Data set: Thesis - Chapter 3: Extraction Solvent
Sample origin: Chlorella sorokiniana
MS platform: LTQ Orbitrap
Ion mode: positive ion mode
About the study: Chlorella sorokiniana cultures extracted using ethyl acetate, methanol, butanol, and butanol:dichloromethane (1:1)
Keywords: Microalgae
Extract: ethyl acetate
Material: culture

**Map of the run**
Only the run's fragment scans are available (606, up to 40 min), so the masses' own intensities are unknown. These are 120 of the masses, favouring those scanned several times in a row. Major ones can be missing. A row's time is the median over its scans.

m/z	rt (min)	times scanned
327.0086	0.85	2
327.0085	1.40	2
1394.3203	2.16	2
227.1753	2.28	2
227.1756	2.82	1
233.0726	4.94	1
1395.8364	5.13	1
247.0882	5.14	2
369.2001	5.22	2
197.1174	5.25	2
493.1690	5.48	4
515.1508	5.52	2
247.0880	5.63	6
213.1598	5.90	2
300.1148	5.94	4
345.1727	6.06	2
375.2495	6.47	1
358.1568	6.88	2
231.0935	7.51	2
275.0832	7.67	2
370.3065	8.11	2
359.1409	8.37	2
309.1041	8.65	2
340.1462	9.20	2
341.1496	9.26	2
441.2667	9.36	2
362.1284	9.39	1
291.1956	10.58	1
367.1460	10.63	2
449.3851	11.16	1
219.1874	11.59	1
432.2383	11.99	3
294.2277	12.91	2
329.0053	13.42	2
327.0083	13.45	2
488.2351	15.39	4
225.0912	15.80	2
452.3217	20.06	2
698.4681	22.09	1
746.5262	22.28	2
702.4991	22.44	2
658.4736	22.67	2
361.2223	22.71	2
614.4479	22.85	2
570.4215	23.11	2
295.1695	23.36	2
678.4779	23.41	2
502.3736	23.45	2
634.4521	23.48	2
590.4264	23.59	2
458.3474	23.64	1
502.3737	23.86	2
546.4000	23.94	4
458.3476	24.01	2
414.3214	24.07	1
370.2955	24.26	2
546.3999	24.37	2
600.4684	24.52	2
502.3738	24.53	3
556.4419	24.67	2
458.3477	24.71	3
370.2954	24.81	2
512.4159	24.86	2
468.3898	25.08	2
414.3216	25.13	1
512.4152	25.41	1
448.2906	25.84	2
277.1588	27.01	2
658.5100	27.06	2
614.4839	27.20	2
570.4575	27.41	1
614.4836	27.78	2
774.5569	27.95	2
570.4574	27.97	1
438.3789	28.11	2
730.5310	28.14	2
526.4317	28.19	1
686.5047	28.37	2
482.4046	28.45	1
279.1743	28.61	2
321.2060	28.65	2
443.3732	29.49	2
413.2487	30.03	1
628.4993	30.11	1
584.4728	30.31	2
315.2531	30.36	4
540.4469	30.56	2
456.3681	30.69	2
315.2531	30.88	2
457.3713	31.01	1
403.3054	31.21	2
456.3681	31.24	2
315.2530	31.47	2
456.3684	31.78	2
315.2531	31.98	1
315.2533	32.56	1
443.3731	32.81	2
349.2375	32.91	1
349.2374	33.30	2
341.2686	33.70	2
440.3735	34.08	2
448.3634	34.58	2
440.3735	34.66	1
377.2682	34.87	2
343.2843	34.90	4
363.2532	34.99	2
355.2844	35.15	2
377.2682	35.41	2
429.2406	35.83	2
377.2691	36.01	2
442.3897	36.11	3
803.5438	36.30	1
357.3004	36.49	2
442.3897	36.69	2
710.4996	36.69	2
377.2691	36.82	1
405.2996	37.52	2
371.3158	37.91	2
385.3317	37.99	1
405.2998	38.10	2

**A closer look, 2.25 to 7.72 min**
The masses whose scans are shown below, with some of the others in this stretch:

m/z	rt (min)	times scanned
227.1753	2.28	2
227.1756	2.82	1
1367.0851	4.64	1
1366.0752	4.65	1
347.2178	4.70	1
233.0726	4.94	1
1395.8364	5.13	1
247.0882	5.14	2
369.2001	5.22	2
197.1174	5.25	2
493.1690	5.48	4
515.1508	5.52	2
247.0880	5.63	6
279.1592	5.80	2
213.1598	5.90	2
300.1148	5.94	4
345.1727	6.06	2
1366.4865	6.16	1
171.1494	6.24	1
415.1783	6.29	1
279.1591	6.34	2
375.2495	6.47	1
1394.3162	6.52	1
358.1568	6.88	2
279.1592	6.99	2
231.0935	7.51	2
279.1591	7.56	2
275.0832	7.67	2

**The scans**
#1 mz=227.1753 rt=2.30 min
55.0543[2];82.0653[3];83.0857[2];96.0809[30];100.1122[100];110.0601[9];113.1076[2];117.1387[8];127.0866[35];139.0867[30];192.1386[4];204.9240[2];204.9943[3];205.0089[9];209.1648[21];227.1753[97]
Composition C12H23N2O2+; not identified further.
Assigned peaks:
  m/z 96.0809 C6H10N+ (loss of C6H13NO2)
  m/z 100.1122 C6H14N+ (loss of C6H9NO2)
  m/z 110.0601 C6H8NO+ (loss of C6H15NO)
  m/z 117.1387 C6H17N2+ (loss of C6H6O2)
  m/z 127.0866 C6H11N2O+ (loss of C6H12O)
  m/z 139.0867 C7H11N2O+ (loss of C5H12O)
  m/z 209.1648 C12H21N2O+ (loss of H2O)
  m/z 227.1753 C12H23N2O2+ precursor

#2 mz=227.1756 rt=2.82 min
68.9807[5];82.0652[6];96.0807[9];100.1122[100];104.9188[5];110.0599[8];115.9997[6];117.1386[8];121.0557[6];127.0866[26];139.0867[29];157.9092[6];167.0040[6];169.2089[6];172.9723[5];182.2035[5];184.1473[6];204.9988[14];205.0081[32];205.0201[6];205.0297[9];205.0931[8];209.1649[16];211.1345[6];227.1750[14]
Tentative composition C12H23N2O2+. The call may need more than this one scan.
Structure candidates for C12H22N2O2 [M+H]+, most likely first:
  1,8-diazacyclotetradecane-2,7-dione, O=C1CCCCC(=O)NCCCCCCN1: 40%
  other: 60%
Assigned peaks:
  m/z 82.0652 C5H8N+ (loss of C7H15NO2)
  m/z 96.0807 C6H10N+ (loss of C6H13NO2)
  m/z 100.1122 C6H14N+ (loss of C6H9NO2)
  m/z 110.0599 C6H8NO+ (loss of C6H15NO)
  m/z 117.1386 C6H17N2+ (loss of C6H6O2)
  m/z 127.0866 C6H11N2O+ (loss of C6H12O)
  m/z 139.0867 C7H11N2O+ (loss of C5H12O)
  m/z 209.1649 C12H21N2O+ (loss of H2O)
  m/z 227.1750 C12H23N2O2+ precursor

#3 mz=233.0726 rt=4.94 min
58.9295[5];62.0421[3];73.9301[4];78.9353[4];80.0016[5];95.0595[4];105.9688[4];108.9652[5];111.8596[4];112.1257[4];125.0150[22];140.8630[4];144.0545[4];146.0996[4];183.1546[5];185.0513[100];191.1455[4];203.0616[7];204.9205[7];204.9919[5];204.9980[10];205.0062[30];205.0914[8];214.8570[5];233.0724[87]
Formula candidates: C13H14O2P+, score 0.15. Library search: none.

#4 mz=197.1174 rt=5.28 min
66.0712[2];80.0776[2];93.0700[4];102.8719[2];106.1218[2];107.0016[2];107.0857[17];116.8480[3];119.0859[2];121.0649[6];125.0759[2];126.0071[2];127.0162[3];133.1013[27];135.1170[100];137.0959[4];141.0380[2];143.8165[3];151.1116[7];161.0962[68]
[M+H]+ of C11H16O3, probably Loliolide, CC1(C)CC(O)CC2(C)OC(=O)C=C12.
Structure candidates for C11H16O3 [M+H]+, most likely first:
  Loliolide, CC1(C)CC(O)CC2(C)OC(=O)C=C12: 79%
  8-hydroxy-5,5-dimethyl-4-oxatricyclo[5.2.1.02,6]decan-3-one, CC1(C)OC(=O)C2C3CC(O)C(C3)C21: 3%
  other: 18%
Assigned peaks:
  m/z 93.0700 C7H9+ (loss of C4H8O3)
  m/z 107.0857 C8H11+ (loss of C3H6O3)
  m/z 121.0649 C8H9O+ (loss of C3H8O2)
  m/z 133.1013 C10H13+ (loss of CH2O2 + H2O)
  m/z 135.1170 C10H15+ (loss of CH2O3)
  m/z 151.1116 C10H15O+ (loss of CH2O2)
  m/z 161.0962 C11H13O+ (loss of 2 H2O)

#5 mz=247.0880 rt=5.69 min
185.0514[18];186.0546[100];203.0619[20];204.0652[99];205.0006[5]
Probably not a sample metabolite as such: calcium adduct ion, CaC12H17NO2+.

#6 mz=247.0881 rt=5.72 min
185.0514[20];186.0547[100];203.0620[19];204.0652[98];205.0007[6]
Probably not a sample metabolite as such: calcium adduct ion, CaC12H17NO2+.

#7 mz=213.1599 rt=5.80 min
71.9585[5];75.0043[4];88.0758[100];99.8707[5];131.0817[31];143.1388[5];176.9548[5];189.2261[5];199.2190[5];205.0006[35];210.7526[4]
C11H21N2O2+; most likely C11H20N2O2 as [M+H]+. No structure assigned. A better scan would help confirm this.
Structure candidates for C11H20N2O2 [M+H]+, most likely first:
  N-cyclohexylmorpholine-4-carboxamide, O=C(NC1CCCCC1)N1CCOCC1: 34%
  other: 66%
Assigned peaks:
  m/z 88.0758 C4H10NO+ (loss of C7H11NO)
  m/z 131.0817 C5H11N2O2+ (loss of C6H10)

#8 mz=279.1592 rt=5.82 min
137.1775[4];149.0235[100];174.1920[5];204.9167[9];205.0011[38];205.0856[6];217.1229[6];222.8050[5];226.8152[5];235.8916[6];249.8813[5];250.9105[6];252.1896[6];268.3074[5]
C16H23O4+; most likely C16H22O4 as [M+H]+. No structure assigned. Class: Benzene and substituted derivatives.
Structure candidates for C16H22O4 [M+H]+, most likely first:
  Dibutyl phthalate, CCCCOC(=O)c1ccccc1C(=O)OCCCC: 26%
  Butyl isobutyl phthalate, CCCCOC(=O)c1ccccc1C(=O)OCC(C)C: 4%
  other: 70%
Assigned peaks:
  m/z 205.0856 C12H13O3+ (loss of C4H10O)
  m/z 217.1229 C14H17O2+ (loss of C2H6O2)

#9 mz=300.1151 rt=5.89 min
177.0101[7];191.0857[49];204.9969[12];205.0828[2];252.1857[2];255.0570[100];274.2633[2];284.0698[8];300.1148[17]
Mass differences fit C2H7N to 255.0570. Formula candidates: C18H19ClNO+, score 0.31. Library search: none.

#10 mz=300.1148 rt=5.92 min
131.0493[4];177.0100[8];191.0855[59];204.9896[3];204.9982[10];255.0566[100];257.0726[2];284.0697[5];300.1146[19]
Mass differences fit C2H7N to 255.0566. Formula candidates: C18H19ClNO+, score 0.88. Top candidate: [M+H]+ of C18H18ClNO. If C18H19ClNO+: fragments: 255.0566 C16H12ClO+, 191.0855 C15H11+, 177.0100 C10H6ClO+, 131.0493 C9H7O+. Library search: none.

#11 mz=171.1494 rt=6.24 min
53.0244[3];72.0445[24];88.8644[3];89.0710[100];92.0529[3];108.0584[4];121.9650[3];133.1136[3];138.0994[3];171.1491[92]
Tentatively 3-Cyclohexyl-1,1-dimethylurea, CN(C)C(=O)NC1CCCCC1 (C9H18N2O, [M+H]+).
Structure candidates for C9H18N2O [M+H]+, most likely first:
  3-Cyclohexyl-1,1-dimethylurea, CN(C)C(=O)NC1CCCCC1: 65%
  other: 35%
Assigned peaks:
  m/z 72.0445 C3H6NO+ (loss of C6H13N)
  m/z 89.0710 C3H9N2O+ (loss of C6H10)
  m/z 171.1491 C9H19N2O+ precursor

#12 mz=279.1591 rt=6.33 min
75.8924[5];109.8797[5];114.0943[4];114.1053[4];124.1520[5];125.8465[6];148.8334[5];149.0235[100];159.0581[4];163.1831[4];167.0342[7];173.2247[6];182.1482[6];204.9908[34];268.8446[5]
C16H23O4+; most likely C16H22O4 as [M+H]+. No structure assigned. Class: Benzene and substituted derivatives.
Assigned peaks:
  m/z 167.0342 C8H7O4+ (loss of C8H16)

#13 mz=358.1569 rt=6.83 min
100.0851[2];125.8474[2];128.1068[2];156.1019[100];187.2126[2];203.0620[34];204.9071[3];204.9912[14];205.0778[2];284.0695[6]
Small ions: 156.1019 C8H14NO2+. Formula candidates: C21H25ClNO2+, score 0.19; C20H25NO3P+, score 0.15. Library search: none.

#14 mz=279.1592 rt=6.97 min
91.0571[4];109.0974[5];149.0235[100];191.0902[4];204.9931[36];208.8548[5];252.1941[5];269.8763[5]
Tentative composition C16H23O4+. Class: Benzene and substituted derivatives.
Structure candidates for C16H22O4 [M+H]+, most likely first:
  Dibutyl phthalate, CCCCOC(=O)c1ccccc1C(=O)OCCCC: 26%
  other: 74%

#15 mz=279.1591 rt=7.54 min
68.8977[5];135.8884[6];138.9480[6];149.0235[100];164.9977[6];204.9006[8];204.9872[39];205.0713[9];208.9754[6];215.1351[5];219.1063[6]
C16H23O4+; most likely C16H22O4 as [M+H]+. No structure assigned. Class: Benzene and substituted derivatives. A better scan would help confirm this.
Structure candidates for C16H22O4 [M+H]+, most likely first:
  Dibutyl phthalate, CCCCOC(=O)c1ccccc1C(=O)OCCCC: 9%
  Diisobutyl phthalate, CC(C)COC(=O)c1ccccc1C(=O)OCC(C)C: 4%
  other: 87%

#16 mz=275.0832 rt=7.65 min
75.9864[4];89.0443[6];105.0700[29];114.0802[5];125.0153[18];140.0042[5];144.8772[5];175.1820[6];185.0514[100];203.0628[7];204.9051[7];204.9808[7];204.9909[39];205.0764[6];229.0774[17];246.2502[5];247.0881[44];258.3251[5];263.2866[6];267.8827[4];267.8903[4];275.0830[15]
Mass differences fit CO to 247.0881, CH2O2 to 229.0774. Small ions: 105.0700 C8H9+. No confident formula. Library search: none.

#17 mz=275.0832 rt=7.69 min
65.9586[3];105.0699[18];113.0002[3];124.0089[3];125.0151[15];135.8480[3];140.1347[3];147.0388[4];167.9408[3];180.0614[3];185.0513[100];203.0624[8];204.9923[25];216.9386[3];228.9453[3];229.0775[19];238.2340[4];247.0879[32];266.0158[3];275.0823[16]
Mass differences fit CO to 247.0879, CH2O2 to 229.0775. Small ions: 105.0699 C8H9+. Formula candidates: C15H16O3P+, score 0.70. Top candidate: [M+H]+ of C15H15O3P. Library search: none.

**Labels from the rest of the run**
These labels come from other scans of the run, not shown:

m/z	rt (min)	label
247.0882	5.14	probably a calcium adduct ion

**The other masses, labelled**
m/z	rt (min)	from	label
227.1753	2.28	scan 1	C12H23N2O2+
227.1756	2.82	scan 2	tentatively C12H23N2O2+
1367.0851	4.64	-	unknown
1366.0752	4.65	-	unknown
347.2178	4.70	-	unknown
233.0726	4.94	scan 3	unknown
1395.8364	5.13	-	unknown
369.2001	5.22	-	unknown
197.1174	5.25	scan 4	likely Loliolide, C11H16O3 [M+H]+
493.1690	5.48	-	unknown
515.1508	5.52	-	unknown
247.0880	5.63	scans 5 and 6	probably a calcium adduct ion
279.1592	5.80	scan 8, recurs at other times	probably C16H22O4 [M+H]+ (perhaps background, or a peak's tail)
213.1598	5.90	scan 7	probably C11H20N2O2 [M+H]+
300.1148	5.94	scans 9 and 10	unknown
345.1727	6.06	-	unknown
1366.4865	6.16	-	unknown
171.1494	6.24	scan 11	tentatively 3-Cyclohexyl-1,1-dimethylurea, C9H18N2O [M+H]+
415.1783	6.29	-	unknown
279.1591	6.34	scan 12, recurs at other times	probably C16H22O4 [M+H]+ (perhaps background, or a peak's tail)
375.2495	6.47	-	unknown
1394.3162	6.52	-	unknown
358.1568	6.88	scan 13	unknown
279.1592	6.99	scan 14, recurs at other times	tentatively C16H23O4+ (perhaps background, or a peak's tail)
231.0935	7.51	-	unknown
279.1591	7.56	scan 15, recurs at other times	probably C16H22O4 [M+H]+ (perhaps background, or a peak's tail)
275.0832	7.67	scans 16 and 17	unknown